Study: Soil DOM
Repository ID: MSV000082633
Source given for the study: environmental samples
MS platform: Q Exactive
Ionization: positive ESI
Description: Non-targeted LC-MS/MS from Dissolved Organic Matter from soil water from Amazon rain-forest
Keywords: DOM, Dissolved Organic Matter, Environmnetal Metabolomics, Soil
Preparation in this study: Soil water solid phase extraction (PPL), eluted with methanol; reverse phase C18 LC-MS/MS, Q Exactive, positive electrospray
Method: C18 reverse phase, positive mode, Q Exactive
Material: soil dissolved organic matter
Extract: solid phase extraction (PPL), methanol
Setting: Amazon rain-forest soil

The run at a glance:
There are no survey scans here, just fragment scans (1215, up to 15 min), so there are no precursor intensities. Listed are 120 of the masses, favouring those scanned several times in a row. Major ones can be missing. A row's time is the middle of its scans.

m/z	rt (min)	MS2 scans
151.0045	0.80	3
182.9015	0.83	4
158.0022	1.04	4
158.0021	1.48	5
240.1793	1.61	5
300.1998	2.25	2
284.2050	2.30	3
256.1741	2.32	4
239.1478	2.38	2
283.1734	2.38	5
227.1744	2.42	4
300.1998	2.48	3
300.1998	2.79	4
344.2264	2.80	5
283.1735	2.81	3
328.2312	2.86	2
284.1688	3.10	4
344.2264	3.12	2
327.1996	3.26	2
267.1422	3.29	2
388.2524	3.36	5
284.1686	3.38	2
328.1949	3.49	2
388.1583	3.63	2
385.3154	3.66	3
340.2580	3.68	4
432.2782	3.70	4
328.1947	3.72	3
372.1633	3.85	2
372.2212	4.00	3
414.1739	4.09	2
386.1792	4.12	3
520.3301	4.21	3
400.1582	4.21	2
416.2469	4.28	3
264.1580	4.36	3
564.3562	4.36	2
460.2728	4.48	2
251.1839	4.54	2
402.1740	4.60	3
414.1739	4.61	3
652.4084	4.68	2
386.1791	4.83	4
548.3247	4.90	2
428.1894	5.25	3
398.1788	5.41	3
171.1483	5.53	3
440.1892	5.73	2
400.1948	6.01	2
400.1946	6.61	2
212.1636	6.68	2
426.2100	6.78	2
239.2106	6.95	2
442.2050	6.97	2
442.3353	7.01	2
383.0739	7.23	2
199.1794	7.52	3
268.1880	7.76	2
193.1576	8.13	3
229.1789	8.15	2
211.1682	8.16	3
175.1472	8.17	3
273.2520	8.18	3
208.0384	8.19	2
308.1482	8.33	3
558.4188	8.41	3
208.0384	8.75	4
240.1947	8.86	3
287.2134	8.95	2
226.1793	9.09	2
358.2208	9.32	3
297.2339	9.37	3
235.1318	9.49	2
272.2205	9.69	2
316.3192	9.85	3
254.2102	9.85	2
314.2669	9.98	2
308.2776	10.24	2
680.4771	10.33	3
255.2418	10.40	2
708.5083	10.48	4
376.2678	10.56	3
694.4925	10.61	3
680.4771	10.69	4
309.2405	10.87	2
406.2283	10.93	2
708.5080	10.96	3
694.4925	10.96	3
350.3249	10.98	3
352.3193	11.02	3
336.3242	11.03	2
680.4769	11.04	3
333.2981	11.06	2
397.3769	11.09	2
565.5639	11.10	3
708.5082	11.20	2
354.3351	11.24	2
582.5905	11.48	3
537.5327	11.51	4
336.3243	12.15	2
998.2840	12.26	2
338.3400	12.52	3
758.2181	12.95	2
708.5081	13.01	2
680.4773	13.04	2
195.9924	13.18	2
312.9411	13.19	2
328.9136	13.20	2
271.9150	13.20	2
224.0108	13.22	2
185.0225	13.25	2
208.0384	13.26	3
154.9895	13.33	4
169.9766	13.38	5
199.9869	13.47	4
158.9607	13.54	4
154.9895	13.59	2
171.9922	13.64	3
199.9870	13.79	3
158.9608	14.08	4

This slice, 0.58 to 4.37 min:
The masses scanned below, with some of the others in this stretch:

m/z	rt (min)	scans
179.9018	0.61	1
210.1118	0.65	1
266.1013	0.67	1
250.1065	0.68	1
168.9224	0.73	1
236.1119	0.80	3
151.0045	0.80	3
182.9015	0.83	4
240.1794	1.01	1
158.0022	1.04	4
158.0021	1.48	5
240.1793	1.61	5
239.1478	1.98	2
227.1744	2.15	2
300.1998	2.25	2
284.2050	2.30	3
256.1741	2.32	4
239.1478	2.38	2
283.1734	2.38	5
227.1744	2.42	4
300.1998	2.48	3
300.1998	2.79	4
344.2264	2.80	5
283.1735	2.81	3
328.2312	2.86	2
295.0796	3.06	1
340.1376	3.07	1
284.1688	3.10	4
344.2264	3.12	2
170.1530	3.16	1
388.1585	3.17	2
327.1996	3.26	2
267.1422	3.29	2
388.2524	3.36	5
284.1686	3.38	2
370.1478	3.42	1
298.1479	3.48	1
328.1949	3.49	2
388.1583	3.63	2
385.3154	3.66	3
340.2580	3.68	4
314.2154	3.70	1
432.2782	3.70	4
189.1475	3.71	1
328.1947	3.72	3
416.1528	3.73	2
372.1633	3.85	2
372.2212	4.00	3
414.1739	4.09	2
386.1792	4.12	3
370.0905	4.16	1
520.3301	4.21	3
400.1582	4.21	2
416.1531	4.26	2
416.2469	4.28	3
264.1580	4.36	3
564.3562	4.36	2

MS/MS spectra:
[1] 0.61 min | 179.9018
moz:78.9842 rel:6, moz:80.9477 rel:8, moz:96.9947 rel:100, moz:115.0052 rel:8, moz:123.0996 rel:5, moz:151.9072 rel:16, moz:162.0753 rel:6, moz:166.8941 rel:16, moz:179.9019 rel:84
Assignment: Likely inorganic or metal-containing ion. A better scan would help confirm this.

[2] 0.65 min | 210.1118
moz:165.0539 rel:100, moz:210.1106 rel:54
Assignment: The ion is C11H16NO3+.
Peak formulas, by exact mass: m/z 165.0539 C9H9O3+ (C2H7N lost); m/z 210.1106 C11H16NO3+ (precursor)

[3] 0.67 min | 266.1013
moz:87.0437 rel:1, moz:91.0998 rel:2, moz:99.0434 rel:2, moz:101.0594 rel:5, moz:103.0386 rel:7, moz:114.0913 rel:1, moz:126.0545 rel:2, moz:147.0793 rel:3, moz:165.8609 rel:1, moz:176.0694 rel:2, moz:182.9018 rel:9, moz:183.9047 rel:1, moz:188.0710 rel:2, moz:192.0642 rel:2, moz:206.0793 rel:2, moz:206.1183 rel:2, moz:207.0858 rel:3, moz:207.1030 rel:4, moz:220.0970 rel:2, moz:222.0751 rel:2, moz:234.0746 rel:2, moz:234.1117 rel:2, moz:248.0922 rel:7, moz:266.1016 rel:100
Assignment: Ion formula probably C13H16NO5+. This ion alone may not settle the call.

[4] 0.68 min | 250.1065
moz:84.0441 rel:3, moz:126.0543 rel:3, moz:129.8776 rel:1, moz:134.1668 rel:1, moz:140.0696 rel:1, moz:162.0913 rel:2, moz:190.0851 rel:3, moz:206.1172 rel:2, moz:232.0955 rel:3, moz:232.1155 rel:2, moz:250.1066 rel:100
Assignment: Ion formula probably C13H16NO4+.
Candidates for C13H15NO4 [M+H]+, with the chance of each: 3-(2,6-dimethyl-3-oxo-1,4-benzoxazin-4-yl)propanoic acid, Cc1ccc2c(c1)N(CCC(=O)O)C(=O)C(C)O2 0.11; not listed 0.89
Peak formulas, by exact mass: m/z 84.0441 C4H6NO+; m/z 126.0543 C6H8NO2+; m/z 140.0696 C7H10NO2+; m/z 162.0913 C10H12NO+ (C3H4O3 lost); m/z 190.0851 C11H12NO2+ (C2H4O2 lost); m/z 206.1172 C12H16NO2+ (CO2 lost); m/z 232.0955 C13H14NO3+ (H2O lost); m/z 250.1066 C13H16NO4+ (precursor)

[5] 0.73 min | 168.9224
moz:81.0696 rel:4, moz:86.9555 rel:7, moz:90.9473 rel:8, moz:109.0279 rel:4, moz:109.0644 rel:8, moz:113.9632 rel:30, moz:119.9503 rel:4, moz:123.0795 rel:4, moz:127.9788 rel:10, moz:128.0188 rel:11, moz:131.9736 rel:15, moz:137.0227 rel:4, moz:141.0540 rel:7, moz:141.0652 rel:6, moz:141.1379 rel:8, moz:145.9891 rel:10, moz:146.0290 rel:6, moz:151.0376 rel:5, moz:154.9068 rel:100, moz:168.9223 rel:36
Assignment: Not annotated.

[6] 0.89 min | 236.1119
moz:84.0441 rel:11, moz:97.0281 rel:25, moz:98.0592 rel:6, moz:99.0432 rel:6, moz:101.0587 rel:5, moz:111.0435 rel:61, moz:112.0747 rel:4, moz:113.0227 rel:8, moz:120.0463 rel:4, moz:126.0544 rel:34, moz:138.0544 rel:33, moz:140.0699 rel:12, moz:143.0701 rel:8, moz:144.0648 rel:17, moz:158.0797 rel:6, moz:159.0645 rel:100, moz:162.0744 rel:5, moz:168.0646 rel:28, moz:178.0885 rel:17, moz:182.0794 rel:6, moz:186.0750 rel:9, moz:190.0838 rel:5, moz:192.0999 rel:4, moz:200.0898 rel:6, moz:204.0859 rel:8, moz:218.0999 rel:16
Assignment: Likely formula C9H17NO6 ([M+H]+, ion C9H18NO6+).
Peak formulas, by exact mass: m/z 84.0441 C4H6NO+; m/z 97.0281 C5H5O2+; m/z 98.0592 C5H8NO+; m/z 99.0432 C5H7O2+; m/z 101.0587 C5H9O2+; m/z 111.0435 C6H7O2+; m/z 112.0747 C6H10NO+; m/z 113.0227 C5H5O3+; m/z 126.0544 C6H8NO2+; m/z 138.0544 C7H8NO2+; m/z 140.0699 C7H10NO2+; m/z 143.0701 C7H11O3+ (C2H7NO3 lost); m/z 144.0648 C6H10NO3+ (C3H8O3 lost); m/z 158.0797 C7H12NO3+ (C2H6O3 lost); m/z 159.0645 C7H11O4+ (C2H7NO2 lost); m/z 168.0646 C8H10NO3+; m/z 186.0750 C8H12NO4+; m/z 204.0859 C8H14NO5+ (CH4O lost)

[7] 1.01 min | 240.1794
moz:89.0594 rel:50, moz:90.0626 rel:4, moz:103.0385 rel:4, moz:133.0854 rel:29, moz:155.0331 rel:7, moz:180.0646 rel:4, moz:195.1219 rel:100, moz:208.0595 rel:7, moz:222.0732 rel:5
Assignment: Likely formula C10H22O5 ([M+NH4]+, ion C10H26NO5+).
Candidates for C10H22O5 [M+NH4]+, with the chance of each: 3,6,9,12-Tetraoxatetradecan-1-ol, CCOCCOCCOCCOCCO 0.43; not listed 0.57
Peak formulas, by exact mass: m/z 89.0594 C4H9O2+; m/z 103.0385 C4H7O3+; m/z 195.1219 C8H19O5+ (C2H7N lost)

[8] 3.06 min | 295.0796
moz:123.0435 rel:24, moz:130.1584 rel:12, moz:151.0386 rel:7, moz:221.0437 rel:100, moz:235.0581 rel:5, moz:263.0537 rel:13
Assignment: The ion is C14H15O7+.
Peak formulas, by exact mass: m/z 123.0435 C7H7O2+; m/z 151.0386 C8H7O3+; m/z 221.0437 C11H9O5+ (C3H6O2 lost); m/z 235.0581 C12H11O5+ (C2H4O2 lost); m/z 263.0537 C13H11O6+ (CH4O lost)

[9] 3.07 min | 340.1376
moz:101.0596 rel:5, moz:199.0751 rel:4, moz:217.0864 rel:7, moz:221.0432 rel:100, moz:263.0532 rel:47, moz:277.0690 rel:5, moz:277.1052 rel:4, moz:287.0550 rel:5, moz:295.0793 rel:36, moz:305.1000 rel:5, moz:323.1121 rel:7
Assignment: The ion is C16H22NO7+.
Peak formulas, by exact mass: m/z 101.0596 C5H9O2+; m/z 199.0751 C13H11O2+; m/z 221.0432 C11H9O5+; m/z 263.0532 C13H11O6+; m/z 277.0690 C14H13O6+; m/z 277.1052 C15H17O5+ (CH5NO2 lost); m/z 295.0793 C14H15O7+ (C2H7N lost); m/z 305.1000 C16H17O6+ (H2O + NH3 lost); m/z 323.1121 C16H19O7+ (NH3 lost)

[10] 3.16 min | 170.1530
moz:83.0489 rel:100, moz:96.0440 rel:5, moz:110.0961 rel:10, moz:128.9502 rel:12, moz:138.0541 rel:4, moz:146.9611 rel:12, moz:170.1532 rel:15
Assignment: Likely formula C10H19NO ([M+H]+, ion C10H20NO+).
Candidates for C10H19NO [M+H]+, with the chance of each: 3-methyl-N-(3-methylbutyl)but-2-enamide, CC(C)=CC(=O)NCCC(C)C 0.07; CCC(C)CNC(=O)C=C(C)C (in silico) 0.03; not listed 0.90
Peak formulas, by exact mass: m/z 83.0489 C5H7O+ (C5H13N lost); m/z 110.0961 C7H12N+ (C3H8O lost); m/z 170.1532 C10H20NO+ (precursor)

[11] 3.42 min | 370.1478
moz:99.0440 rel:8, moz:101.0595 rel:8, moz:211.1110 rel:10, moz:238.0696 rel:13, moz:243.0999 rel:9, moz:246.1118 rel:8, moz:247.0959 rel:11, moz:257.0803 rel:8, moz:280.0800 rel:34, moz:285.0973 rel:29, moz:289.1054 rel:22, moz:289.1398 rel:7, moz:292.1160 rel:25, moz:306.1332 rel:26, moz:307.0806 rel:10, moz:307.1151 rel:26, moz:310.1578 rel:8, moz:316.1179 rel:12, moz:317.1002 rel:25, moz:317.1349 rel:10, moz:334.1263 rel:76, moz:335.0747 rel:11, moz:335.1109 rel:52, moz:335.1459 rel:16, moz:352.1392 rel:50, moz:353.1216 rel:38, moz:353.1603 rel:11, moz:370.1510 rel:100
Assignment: Losses from the precursor: NH3 to 353.1216, H2O + NH3 to 335.1109, 2 H2O to 334.1263, CH2O2 + H2O to 306.1332. Small ions: 101.0595 C5H9O2+, 99.0440 C5H7O2+.

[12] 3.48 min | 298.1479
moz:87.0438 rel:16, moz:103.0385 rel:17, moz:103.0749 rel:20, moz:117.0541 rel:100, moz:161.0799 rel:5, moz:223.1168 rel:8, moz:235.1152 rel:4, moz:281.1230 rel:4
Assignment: The ion is C11H24NO8+.
Peak formulas, by exact mass: m/z 87.0438 C4H7O2+; m/z 103.0385 C4H7O3+; m/z 103.0749 C5H11O2+; m/z 117.0541 C5H9O3+; m/z 161.0799 C7H13O4+; m/z 223.1168 C9H19O6+ (C2H5NO2 lost)

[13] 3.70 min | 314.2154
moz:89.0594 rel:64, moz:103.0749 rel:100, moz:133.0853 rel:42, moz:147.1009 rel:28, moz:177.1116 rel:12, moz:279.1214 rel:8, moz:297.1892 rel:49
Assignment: Likely formula C13H28O7 ([M+NH4]+, ion C13H32NO7+).
Candidates for C13H28O7 [M+NH4]+, with the chance of each: hexaethylene glycol monomethyl ether, COCCOCCOCCOCCOCCOCCO 0.46; not listed 0.54
Peak formulas, by exact mass: m/z 89.0594 C4H9O2+; m/z 103.0749 C5H11O2+; m/z 133.0853 C6H13O3+; m/z 147.1009 C7H15O3+; m/z 297.1892 C13H29O7+ (NH3 lost)

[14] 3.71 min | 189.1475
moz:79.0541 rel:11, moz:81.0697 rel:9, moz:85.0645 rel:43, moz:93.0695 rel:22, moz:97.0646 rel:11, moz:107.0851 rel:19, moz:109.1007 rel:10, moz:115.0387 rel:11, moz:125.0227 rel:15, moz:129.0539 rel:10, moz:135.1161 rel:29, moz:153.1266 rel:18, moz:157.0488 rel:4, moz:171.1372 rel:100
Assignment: Likely formula C10H20O3 ([M+H]+, ion C10H21O3+).
Peak formulas, by exact mass: m/z 79.0541 C6H7+; m/z 81.0697 C6H9+; m/z 85.0645 C5H9O+; m/z 93.0695 C7H9+; m/z 97.0646 C6H9O+; m/z 107.0851 C8H11+; m/z 109.1007 C8H13+; m/z 135.1161 C10H15+ (3 H2O lost); m/z 153.1266 C10H17O+ (2 H2O lost); m/z 171.1372 C10H19O2+ (H2O lost)

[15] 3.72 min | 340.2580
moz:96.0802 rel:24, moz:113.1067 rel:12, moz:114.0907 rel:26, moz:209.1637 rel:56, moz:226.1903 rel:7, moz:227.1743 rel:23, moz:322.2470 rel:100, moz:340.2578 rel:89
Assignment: The ion is C18H34N3O3+.
Peak formulas, by exact mass: m/z 96.0802 C6H10N+; m/z 113.1067 C6H13N2+; m/z 114.0907 C6H12NO+; m/z 209.1637 C12H21N2O+; m/z 226.1903 C12H24N3O+; m/z 227.1743 C12H23N2O2+; m/z 322.2470 C18H32N3O2+ (H2O lost); m/z 340.2578 C18H34N3O3+ (precursor)

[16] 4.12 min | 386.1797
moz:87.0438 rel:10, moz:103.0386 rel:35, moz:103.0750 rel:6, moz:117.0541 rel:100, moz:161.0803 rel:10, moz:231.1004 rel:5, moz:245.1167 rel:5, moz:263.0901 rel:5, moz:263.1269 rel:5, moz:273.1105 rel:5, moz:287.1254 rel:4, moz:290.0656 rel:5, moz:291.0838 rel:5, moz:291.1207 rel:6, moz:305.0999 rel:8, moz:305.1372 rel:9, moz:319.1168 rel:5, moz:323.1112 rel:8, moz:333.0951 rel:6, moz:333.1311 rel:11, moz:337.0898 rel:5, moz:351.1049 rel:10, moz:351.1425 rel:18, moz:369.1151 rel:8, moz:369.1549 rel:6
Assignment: Likely formula C18H24O8 ([M+NH4]+, ion C18H28NO8+).
Peak formulas, by exact mass: m/z 87.0438 C4H7O2+; m/z 103.0386 C4H7O3+; m/z 103.0750 C5H11O2+; m/z 117.0541 C5H9O3+; m/z 161.0803 C7H13O4+; m/z 245.1167 C15H17O3+; m/z 263.1269 C15H19O4+; m/z 273.1105 C16H17O4+; m/z 291.1207 C16H19O5+; m/z 305.0999 C16H17O6+; m/z 305.1372 C17H21O5+; m/z 319.1168 C17H19O6+; m/z 323.1112 C16H19O7+; m/z 333.1311 C18H21O6+ (2 H2O + NH3 lost); m/z 351.1425 C18H23O7+ (H2O + NH3 lost)

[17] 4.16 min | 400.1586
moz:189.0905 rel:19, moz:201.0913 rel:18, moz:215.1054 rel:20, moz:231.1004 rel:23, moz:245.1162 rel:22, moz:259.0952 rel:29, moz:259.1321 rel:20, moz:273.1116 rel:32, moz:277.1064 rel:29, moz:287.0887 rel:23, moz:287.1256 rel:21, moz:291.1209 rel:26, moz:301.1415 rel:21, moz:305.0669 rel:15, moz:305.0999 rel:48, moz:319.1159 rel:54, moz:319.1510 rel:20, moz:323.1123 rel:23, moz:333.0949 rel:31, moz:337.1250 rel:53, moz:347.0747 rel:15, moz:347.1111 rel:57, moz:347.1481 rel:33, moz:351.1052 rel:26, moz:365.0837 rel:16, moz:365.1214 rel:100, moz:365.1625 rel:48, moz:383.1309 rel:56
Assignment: Likely formula C18H22O9 ([M+NH4]+, ion C18H26NO9+).
Peak formulas, by exact mass: m/z 189.0905 C12H13O2+; m/z 215.1054 C14H15O2+; m/z 231.1004 C14H15O3+; m/z 245.1162 C15H17O3+; m/z 259.0952 C15H15O4+; m/z 259.1321 C16H19O3+; m/z 273.1116 C16H17O4+; m/z 277.1064 C15H17O5+; m/z 287.1256 C17H19O4+; m/z 291.1209 C16H19O5+; m/z 305.0999 C16H17O6+; m/z 319.1159 C17H19O6+; m/z 333.0949 C17H17O7+; m/z 347.1111 C18H19O7+ (2 H2O + NH3 lost); m/z 351.1052 C17H19O8+; m/z 365.1214 C18H21O8+ (H2O + NH3 lost)

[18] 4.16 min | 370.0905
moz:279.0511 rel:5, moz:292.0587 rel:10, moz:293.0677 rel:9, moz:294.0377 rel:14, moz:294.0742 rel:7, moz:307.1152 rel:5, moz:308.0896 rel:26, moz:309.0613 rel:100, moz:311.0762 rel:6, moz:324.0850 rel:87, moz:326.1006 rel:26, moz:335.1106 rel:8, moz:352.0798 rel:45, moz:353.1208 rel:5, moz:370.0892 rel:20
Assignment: Likely formula C19H15NO7 ([M+H]+, ion C19H16NO7+).
Peak formulas, by exact mass: m/z 292.0587 C17H10NO4+ (C2H6O3 lost); m/z 294.0742 C17H12NO4+ (C2H4O3 lost); m/z 308.0896 C18H14NO4+ (CH2O3 lost); m/z 309.0613 C17H11NO5+•; m/z 324.0850 C18H14NO5+ (CH2O2 lost); m/z 326.1006 C18H16NO5+ (CO2 lost); m/z 352.0798 C19H14NO6+ (H2O lost); m/z 370.0892 C19H16NO7+ (precursor)

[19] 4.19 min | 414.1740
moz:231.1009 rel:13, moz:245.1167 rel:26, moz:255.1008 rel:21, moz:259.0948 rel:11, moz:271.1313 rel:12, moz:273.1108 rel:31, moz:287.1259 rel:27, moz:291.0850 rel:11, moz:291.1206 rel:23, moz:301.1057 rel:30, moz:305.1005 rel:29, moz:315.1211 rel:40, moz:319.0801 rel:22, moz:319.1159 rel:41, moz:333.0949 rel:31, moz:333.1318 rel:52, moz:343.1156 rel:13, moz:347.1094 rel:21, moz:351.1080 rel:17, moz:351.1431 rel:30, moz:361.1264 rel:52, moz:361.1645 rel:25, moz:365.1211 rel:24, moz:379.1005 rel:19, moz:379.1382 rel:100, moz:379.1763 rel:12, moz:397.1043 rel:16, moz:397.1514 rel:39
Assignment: Likely formula C19H24O9 ([M+NH4]+, ion C19H28NO9+).
Peak formulas, by exact mass: m/z 231.1009 C14H15O3+; m/z 245.1167 C15H17O3+; m/z 255.1008 C16H15O3+; m/z 271.1313 C17H19O3+; m/z 273.1108 C16H17O4+; m/z 287.1259 C17H19O4+; m/z 291.1206 C16H19O5+; m/z 301.1057 C17H17O5+; m/z 305.1005 C16H17O6+; m/z 315.1211 C18H19O5+; m/z 319.0801 C16H15O7+; m/z 319.1159 C17H19O6+; m/z 333.0949 C17H17O7+; m/z 333.1318 C18H21O6+; m/z 343.1156 C19H19O6+; m/z 351.1431 C18H23O7+ (CH5NO2 lost); m/z 361.1264 C19H21O7+ (2 H2O + NH3 lost); m/z 365.1211 C18H21O8+; m/z 379.1382 C19H23O8+ (H2O + NH3 lost)

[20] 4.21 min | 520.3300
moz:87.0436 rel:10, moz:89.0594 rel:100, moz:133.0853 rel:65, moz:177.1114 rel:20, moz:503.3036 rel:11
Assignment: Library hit: undecaethylene glycol; C22H46O12; [M+NH4]+; OCCOCCOCCOCCOCCOCCOCCOCCOCCOCCOCCO. Regioisomers cannot be ruled out by MS2.
Peak formulas, by exact mass: m/z 87.0436 C4H7O2+; m/z 89.0594 C4H9O2+ (piece *CCOCCO); m/z 133.0853 C6H13O3+ (piece *CCOCCOCCO); m/z 177.1114 C8H17O4+ (piece *CCOCCOCCOCCO); m/z 503.3036 C22H47O12+ (NH3 lost)

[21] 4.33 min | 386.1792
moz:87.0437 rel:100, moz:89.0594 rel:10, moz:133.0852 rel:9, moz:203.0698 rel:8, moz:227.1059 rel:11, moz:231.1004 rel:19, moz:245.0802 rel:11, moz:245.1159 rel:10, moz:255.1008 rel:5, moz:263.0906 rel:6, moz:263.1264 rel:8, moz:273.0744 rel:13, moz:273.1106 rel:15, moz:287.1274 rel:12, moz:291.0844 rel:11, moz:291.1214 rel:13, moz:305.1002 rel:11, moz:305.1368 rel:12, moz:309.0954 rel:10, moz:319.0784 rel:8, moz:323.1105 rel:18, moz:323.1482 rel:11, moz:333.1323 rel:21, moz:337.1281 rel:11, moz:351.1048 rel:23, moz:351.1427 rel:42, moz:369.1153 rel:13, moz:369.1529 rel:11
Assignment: Likely formula C18H24O8 ([M+NH4]+, ion C18H28NO8+).
Peak formulas, by exact mass: m/z 87.0437 C4H7O2+; m/z 89.0594 C4H9O2+; m/z 133.0852 C6H13O3+; m/z 203.0698 C12H11O3+; m/z 227.1059 C15H15O2+; m/z 245.1159 C15H17O3+; m/z 255.1008 C16H15O3+; m/z 263.1264 C15H19O4+; m/z 273.0744 C15H13O5+; m/z 273.1106 C16H17O4+; m/z 287.1274 C17H19O4+; m/z 291.0844 C15H15O6+; m/z 291.1214 C16H19O5+; m/z 305.1002 C16H17O6+; m/z 305.1368 C17H21O5+; m/z 309.0954 C15H17O7+; m/z 323.1105 C16H19O7+; m/z 323.1482 C17H23O6+ (CH5NO2 lost); m/z 333.1323 C18H21O6+ (2 H2O + NH3 lost); m/z 351.1427 C18H23O7+ (H2O + NH3 lost); m/z 369.1529 C18H25O8+ (NH3 lost)

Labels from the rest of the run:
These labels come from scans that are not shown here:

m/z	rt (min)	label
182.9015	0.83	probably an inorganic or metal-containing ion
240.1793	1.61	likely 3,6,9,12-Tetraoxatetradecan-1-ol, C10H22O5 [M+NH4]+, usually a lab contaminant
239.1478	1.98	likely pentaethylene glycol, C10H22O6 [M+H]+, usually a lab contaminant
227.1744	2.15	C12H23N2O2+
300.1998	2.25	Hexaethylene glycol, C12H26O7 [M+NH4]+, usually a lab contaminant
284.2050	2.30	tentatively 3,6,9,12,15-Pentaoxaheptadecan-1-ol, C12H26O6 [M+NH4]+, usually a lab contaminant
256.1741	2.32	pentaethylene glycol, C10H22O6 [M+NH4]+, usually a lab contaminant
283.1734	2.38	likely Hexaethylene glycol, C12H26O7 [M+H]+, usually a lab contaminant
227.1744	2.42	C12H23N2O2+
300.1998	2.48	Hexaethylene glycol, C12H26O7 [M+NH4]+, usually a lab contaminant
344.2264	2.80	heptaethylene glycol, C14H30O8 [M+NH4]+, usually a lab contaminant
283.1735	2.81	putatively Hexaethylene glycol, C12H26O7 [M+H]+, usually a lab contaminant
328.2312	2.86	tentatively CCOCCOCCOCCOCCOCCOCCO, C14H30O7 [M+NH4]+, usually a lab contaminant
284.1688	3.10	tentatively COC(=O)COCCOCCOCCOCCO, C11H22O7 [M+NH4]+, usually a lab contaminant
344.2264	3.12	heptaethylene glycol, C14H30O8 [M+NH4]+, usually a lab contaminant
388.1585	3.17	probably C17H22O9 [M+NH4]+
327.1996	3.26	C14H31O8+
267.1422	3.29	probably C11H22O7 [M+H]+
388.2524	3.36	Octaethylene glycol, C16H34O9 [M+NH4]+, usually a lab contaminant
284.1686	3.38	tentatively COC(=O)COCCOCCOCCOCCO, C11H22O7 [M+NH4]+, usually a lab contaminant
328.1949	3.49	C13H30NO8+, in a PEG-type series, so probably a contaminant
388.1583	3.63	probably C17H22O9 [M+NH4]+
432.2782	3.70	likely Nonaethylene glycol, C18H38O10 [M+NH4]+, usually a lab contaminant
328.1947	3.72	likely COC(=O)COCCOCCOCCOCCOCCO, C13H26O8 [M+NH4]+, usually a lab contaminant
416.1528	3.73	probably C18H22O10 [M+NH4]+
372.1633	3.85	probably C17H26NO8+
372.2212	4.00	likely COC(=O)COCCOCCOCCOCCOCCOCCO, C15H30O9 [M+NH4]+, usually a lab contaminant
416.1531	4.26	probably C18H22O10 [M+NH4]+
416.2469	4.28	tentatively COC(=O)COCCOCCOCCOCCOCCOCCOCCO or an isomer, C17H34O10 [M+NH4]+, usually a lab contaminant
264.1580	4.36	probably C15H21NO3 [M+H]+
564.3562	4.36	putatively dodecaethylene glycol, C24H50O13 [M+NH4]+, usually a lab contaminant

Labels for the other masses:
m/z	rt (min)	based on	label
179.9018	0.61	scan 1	probably an inorganic or metal-containing ion
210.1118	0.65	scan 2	C11H16NO3+
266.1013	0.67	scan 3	tentatively C13H16NO5+
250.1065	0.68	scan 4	tentatively C13H16NO4+
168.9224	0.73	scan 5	unlabelled
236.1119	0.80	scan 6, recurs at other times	probably C9H17NO6 [M+H]+ (perhaps background, or a peak's tail)
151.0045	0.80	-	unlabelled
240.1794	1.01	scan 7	probably C10H22O5 [M+NH4]+
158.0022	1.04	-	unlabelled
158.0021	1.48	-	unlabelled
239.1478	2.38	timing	probably [M+H]+ of the molecule that gives 256.1741 (pentaethylene glycol), usually a lab contaminant
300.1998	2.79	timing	probably [M+NH4]+ of the molecule that gives 283.1735 (putatively Hexaethylene glycol), usually a lab contaminant
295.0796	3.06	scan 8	C14H15O7+
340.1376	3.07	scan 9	C16H22NO7+
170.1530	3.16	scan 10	probably C10H19NO [M+H]+
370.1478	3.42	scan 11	unlabelled
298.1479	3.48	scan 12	C11H24NO8+
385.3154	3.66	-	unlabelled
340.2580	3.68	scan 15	C18H34N3O3+
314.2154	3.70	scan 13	probably C13H28O7 [M+NH4]+
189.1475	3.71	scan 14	probably C10H20O3 [M+H]+
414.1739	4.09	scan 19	probably C19H24O9 [M+NH4]+
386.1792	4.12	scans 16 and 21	probably C18H24O8 [M+NH4]+
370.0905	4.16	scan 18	probably C19H15NO7 [M+H]+
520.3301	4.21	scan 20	putatively undecaethylene glycol, C22H46O12 [M+NH4]+, usually a lab contaminant
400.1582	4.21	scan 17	probably C18H22O9 [M+NH4]+

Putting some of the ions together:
- At 2.32 min, 2 masses probably come from one molecule, pentaethylene glycol (C10H22O6), usually a lab contaminant: 256.1741 [M+NH4]+ and 239.1478 [M+H]+.
- At 2.81 min, 2 masses probably come from one molecule, putatively Hexaethylene glycol (C12H26O7), usually a lab contaminant: 283.1735 [M+H]+ and 300.1998 [M+NH4]+.